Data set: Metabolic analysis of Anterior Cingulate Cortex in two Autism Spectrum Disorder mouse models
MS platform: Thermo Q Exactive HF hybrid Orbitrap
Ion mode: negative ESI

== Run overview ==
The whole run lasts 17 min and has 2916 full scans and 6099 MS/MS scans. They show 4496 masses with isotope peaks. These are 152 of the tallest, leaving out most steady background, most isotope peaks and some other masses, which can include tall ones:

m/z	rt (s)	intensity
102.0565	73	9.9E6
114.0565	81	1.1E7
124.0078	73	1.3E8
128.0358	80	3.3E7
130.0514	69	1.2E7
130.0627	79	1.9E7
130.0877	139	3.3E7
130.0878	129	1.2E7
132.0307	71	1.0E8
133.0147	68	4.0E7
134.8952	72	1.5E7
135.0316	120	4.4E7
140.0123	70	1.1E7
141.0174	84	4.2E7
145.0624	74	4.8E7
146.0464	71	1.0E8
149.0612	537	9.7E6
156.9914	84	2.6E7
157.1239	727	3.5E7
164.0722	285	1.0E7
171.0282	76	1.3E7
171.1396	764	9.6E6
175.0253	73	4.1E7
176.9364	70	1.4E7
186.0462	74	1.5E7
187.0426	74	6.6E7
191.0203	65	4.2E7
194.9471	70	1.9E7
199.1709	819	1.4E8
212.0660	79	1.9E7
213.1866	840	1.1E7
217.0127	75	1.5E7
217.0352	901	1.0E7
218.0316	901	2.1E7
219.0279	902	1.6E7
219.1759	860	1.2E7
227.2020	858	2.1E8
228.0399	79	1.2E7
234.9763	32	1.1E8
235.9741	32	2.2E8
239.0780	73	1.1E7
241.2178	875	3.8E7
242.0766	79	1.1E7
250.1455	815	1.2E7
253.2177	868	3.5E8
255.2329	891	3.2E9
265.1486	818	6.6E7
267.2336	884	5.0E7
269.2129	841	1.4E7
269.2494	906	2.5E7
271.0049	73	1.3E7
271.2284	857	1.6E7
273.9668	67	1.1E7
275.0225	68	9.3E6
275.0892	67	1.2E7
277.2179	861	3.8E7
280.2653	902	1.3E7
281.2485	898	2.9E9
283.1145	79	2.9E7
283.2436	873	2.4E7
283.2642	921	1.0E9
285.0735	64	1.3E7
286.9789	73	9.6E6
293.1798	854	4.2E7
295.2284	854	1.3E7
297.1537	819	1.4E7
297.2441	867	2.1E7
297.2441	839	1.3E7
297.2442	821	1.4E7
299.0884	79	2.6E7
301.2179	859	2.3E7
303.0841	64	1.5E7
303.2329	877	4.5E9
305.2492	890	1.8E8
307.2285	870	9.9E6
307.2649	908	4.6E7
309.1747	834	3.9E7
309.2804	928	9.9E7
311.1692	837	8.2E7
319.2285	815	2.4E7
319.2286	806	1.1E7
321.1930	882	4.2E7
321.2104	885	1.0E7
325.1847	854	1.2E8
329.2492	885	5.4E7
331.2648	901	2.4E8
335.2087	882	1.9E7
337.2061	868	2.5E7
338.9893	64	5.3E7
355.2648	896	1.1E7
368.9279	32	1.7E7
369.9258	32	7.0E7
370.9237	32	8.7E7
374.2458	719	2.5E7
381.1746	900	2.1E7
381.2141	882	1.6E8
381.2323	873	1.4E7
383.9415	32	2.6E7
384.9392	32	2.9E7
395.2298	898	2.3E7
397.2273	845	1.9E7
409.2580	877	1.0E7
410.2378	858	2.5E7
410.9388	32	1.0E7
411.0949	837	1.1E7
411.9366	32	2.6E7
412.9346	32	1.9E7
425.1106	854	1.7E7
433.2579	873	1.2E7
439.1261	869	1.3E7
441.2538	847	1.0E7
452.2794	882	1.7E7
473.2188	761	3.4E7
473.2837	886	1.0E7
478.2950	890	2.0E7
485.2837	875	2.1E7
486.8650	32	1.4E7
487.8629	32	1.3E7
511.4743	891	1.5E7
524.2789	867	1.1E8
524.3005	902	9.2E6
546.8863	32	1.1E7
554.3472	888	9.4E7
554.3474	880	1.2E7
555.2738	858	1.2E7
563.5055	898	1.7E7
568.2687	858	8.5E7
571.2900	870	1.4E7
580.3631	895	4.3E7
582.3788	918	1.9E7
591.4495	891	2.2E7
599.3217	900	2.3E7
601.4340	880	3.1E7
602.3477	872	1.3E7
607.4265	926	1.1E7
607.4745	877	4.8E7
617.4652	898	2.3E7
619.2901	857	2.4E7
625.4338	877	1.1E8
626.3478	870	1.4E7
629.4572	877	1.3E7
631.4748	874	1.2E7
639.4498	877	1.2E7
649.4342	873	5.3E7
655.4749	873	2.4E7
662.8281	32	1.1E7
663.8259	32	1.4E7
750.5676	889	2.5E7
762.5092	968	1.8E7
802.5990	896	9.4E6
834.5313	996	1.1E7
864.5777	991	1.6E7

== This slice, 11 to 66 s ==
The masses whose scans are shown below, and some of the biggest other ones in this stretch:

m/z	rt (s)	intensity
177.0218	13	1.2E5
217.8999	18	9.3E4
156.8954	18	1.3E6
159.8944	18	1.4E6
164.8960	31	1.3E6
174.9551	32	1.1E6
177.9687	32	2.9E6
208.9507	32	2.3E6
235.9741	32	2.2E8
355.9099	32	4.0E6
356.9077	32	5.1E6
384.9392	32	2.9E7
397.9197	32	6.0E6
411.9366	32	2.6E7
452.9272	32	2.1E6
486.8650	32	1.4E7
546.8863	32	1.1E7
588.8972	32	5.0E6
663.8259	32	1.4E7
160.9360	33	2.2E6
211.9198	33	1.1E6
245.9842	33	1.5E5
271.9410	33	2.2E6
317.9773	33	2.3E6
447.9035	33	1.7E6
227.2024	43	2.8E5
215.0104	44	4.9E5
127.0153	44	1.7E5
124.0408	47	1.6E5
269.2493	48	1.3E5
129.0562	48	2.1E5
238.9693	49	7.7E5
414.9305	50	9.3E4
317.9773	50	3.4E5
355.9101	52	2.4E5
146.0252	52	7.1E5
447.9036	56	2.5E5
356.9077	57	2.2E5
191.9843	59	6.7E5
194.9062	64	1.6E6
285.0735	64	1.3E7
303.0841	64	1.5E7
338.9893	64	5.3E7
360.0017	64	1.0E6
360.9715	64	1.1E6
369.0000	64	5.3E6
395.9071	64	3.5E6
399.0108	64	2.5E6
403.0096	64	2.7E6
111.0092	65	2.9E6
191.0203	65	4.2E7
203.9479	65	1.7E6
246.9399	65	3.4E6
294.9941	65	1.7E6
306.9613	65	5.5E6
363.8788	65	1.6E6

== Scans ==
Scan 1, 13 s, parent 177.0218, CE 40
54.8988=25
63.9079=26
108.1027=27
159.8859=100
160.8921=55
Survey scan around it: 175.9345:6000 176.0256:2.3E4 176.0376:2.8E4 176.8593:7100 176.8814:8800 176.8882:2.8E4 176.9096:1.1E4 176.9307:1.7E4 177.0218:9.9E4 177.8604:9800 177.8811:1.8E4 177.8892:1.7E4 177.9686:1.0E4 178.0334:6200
Reads as inorganic or metal-containing ion. (p = 0.65)

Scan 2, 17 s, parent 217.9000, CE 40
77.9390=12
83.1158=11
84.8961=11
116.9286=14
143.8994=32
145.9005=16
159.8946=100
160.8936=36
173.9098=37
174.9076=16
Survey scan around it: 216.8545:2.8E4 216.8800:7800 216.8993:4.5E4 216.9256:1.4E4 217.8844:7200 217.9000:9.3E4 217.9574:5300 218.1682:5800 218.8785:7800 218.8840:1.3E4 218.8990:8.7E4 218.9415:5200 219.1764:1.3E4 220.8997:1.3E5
Reads as inorganic or metal-containing ion. (p = 0.65)

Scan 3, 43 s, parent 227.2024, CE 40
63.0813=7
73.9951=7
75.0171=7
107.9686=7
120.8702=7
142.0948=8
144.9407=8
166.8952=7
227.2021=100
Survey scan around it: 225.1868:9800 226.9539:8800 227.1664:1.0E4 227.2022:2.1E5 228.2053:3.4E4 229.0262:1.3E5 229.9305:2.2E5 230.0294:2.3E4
Ion formula probably C14H27O2-.

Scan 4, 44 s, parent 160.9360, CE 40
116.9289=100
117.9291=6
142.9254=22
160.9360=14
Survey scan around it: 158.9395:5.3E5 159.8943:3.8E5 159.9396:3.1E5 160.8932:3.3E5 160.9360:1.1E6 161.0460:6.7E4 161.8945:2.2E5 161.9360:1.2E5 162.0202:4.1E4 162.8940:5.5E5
Reads as inorganic or metal-containing ion. (p = 0.80)

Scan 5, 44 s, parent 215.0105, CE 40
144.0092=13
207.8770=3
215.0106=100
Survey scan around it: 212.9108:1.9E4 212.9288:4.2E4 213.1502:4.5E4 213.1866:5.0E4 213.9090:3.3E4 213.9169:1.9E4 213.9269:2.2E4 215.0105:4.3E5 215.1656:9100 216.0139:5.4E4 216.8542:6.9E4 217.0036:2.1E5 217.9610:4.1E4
Ion formula probably C10H3N2O4-. This scan alone may not settle the call. (p = 0.86).
Chance of each structure for C10H4N2O4 [M-H]-:
- pyrrolo[3,4-f]isoindole-1,3,5,7-tetrone, O=c1[nH]c(=O)c2cc3c(=O)[nH]c(=O)c3cc12 0.31
- 1,7-dihydropyrrolo[3,2-f]indole-2,3,5,6-tetrone, O=c1[nH]c2cc3[nH]c(=O)c(=O)c3cc2c1=O 0.13
- 1,5-dihydropyrrolo[2,3-f]indole-2,3,6,7-tetrone, O=c1[nH]c2cc3c(=O)c(=O)[nH]c3cc2c1=O 0.06
- none of these 0.50

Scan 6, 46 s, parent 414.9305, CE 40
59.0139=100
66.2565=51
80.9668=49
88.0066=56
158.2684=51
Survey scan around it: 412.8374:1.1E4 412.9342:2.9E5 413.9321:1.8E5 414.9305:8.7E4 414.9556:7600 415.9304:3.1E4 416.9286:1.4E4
Reads as inorganic or metal-containing ion. This scan alone may not settle the call. (p = 0.78)

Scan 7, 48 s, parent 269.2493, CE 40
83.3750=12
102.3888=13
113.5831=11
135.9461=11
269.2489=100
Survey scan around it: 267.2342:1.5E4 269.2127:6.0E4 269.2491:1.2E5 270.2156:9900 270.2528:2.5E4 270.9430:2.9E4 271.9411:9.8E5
Ion formula probably C17H33O2-. This scan alone may not settle the call.

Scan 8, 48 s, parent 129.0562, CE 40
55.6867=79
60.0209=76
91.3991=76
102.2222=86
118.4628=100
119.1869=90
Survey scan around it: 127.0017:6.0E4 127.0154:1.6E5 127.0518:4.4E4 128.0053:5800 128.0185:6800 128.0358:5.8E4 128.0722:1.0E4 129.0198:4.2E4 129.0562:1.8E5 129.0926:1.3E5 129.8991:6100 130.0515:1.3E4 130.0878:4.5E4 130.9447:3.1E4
Ion formula probably C6H9O3-. This scan alone may not settle the call. Some main peaks are unassigned, so the spectrum may be mixed.

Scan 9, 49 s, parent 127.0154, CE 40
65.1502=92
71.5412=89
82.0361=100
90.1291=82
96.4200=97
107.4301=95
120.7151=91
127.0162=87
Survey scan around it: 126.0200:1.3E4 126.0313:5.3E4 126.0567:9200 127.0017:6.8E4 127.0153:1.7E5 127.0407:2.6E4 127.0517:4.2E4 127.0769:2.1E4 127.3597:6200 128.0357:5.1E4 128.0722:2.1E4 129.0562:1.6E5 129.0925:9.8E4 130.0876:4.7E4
Ion formula probably C4H3N2O3-. This scan alone may not settle the call. Some main peaks are unassigned, so the spectrum may be mixed.

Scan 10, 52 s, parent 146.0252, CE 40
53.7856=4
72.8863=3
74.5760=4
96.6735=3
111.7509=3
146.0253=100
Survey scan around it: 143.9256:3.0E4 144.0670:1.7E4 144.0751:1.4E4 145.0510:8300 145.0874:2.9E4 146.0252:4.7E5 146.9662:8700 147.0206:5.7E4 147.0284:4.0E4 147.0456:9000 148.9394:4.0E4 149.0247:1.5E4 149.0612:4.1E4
Ion formula probably C8H4NO2-. This scan alone may not settle the call.

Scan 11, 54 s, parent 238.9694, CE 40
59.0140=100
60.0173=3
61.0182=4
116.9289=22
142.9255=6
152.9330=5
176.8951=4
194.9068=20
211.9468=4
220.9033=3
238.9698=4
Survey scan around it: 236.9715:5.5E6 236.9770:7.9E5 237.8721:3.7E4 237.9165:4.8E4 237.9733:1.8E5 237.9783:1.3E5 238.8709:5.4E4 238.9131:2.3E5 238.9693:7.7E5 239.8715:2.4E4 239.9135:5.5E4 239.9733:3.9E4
Candidate ion formulas, none certain: C6H7O6S2- 0.54. If right, neutral C6H8O6S2, [M-H]-. If C6H7O6S2-: fragments: 152.9330 C2HO4S2-, 59.0140 C2H3O2-.

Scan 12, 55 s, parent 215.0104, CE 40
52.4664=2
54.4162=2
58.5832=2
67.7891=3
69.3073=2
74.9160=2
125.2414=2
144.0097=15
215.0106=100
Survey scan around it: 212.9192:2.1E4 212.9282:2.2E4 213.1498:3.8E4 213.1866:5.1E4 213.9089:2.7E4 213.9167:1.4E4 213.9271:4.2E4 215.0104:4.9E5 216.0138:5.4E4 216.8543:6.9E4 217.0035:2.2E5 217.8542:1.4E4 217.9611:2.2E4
The ion is C10H3N2O4-. This scan alone may not settle the call.

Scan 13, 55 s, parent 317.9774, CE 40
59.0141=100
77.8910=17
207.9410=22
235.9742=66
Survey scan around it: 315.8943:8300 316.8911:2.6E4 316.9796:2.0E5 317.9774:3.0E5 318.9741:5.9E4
Reads as inorganic or metal-containing ion. (p = 0.65)

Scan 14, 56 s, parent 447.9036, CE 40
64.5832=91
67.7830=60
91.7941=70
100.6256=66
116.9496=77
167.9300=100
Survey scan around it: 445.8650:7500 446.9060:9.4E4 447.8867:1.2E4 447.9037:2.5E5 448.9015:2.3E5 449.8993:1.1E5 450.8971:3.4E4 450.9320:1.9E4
Reads as inorganic or metal-containing ion. This scan alone may not settle the call. (p = 0.78)

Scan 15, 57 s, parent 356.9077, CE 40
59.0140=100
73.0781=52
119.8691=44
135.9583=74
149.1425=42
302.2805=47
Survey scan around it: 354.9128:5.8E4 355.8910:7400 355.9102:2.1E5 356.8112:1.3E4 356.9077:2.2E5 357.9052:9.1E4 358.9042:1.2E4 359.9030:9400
Reads as inorganic or metal-containing ion. This scan alone may not settle the call. (p = 0.78)

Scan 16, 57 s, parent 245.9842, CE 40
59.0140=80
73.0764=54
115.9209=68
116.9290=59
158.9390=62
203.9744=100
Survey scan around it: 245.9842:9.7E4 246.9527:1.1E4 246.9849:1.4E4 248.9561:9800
Reads as inorganic or metal-containing ion. (p = 0.80)

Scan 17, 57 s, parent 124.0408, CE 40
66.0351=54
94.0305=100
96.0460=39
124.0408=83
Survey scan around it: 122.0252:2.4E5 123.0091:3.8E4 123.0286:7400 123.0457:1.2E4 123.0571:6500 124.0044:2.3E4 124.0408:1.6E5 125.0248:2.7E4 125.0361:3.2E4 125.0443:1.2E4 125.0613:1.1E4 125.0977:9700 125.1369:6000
The ion is C6H6NO2-. (p = 1.00).
Assigned peaks:
- m/z 66.0351 C4H4N- loss of C2H2O2
- m/z 94.0305 C5H4NO- loss of CH2O
- m/z 96.0460 C5H6NO- loss of CO
- m/z 124.0408 precursor

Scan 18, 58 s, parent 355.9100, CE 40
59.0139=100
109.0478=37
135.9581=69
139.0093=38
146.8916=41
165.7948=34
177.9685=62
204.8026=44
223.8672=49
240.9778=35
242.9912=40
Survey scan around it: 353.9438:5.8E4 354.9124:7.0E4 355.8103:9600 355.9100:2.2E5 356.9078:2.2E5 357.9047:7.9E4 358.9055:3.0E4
Reads as inorganic or metal-containing ion. (p = 0.65)

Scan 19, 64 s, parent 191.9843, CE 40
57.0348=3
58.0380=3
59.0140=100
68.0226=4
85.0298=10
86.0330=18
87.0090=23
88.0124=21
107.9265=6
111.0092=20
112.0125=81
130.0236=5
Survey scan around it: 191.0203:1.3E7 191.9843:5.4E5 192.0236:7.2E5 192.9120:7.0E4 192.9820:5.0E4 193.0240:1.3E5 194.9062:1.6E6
No confident match or formula. The spectrum may be mixed.

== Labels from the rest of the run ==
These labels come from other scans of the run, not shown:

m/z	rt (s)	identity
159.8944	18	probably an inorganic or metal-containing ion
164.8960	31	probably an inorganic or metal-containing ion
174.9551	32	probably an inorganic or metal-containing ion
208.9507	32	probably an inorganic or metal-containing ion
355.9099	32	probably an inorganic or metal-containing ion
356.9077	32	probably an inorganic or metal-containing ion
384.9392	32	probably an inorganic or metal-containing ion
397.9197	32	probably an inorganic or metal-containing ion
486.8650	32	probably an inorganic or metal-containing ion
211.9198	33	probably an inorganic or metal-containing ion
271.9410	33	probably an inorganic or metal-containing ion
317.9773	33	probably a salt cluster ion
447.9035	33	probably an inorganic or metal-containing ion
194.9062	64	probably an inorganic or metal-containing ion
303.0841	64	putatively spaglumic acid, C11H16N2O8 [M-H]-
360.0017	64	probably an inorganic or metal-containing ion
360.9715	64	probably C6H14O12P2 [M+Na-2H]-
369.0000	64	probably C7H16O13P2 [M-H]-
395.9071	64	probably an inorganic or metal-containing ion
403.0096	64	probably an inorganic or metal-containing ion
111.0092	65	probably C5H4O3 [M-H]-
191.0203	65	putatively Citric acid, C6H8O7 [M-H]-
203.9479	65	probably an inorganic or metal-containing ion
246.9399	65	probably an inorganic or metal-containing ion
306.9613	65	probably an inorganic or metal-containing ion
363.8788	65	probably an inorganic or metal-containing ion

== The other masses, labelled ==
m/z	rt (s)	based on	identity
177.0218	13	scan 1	probably an inorganic or metal-containing ion
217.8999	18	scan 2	probably an inorganic or metal-containing ion
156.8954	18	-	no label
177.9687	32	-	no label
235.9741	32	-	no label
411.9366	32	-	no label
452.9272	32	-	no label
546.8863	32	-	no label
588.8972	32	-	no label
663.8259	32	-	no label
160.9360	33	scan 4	probably an inorganic or metal-containing ion
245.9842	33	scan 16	probably an inorganic or metal-containing ion
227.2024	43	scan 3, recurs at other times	tentatively C14H27O2- (perhaps background, or a peak's tail)
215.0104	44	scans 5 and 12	tentatively C10H3N2O4-
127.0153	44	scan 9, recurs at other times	tentatively C4H3N2O3- (the spectrum may be mixed) (perhaps background, or a peak's tail)
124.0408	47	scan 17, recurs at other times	C6H6NO2- (perhaps background, or a peak's tail)
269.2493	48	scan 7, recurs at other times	tentatively C17H33O2- (perhaps background, or a peak's tail)
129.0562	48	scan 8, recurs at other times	tentatively C6H9O3- (the spectrum may be mixed) (perhaps background, or a peak's tail)
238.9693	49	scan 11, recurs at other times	no label (perhaps background, or a peak's tail)
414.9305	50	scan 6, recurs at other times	probably an inorganic or metal-containing ion (perhaps background, or a peak's tail)
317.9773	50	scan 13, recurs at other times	probably an inorganic or metal-containing ion (perhaps background, or a peak's tail)
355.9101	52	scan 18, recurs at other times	probably an inorganic or metal-containing ion (perhaps background, or a peak's tail)
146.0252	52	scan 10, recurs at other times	tentatively C8H4NO2- (perhaps background, or a peak's tail)
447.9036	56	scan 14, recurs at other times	probably an inorganic or metal-containing ion (perhaps background, or a peak's tail)
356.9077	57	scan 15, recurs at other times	probably an inorganic or metal-containing ion (perhaps background, or a peak's tail)
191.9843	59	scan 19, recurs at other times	no label (perhaps background, or a peak's tail)
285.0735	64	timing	probably [M-H-H2O]- of the molecule that gives 303.0841 (putatively spaglumic acid)
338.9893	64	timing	probably [M-H]- of the molecule that gives 360.9715 (C6H14O12P2)
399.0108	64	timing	probably [M+CH3COO]- of the molecule that gives 360.9715 (C6H14O12P2)
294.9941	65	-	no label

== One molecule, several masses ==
- At 64 s, 2 masses probably come from one molecule, putatively spaglumic acid (C11H16N2O8): 303.0841 [M-H]- and 285.0735 [M-H-H2O]-.
- At 64 s, 3 masses probably come from one molecule, C6H14O12P2: 360.9715 [M+Na-2H]-, 338.9893 [M-H]- and 399.0108 [M+CH3COO]-.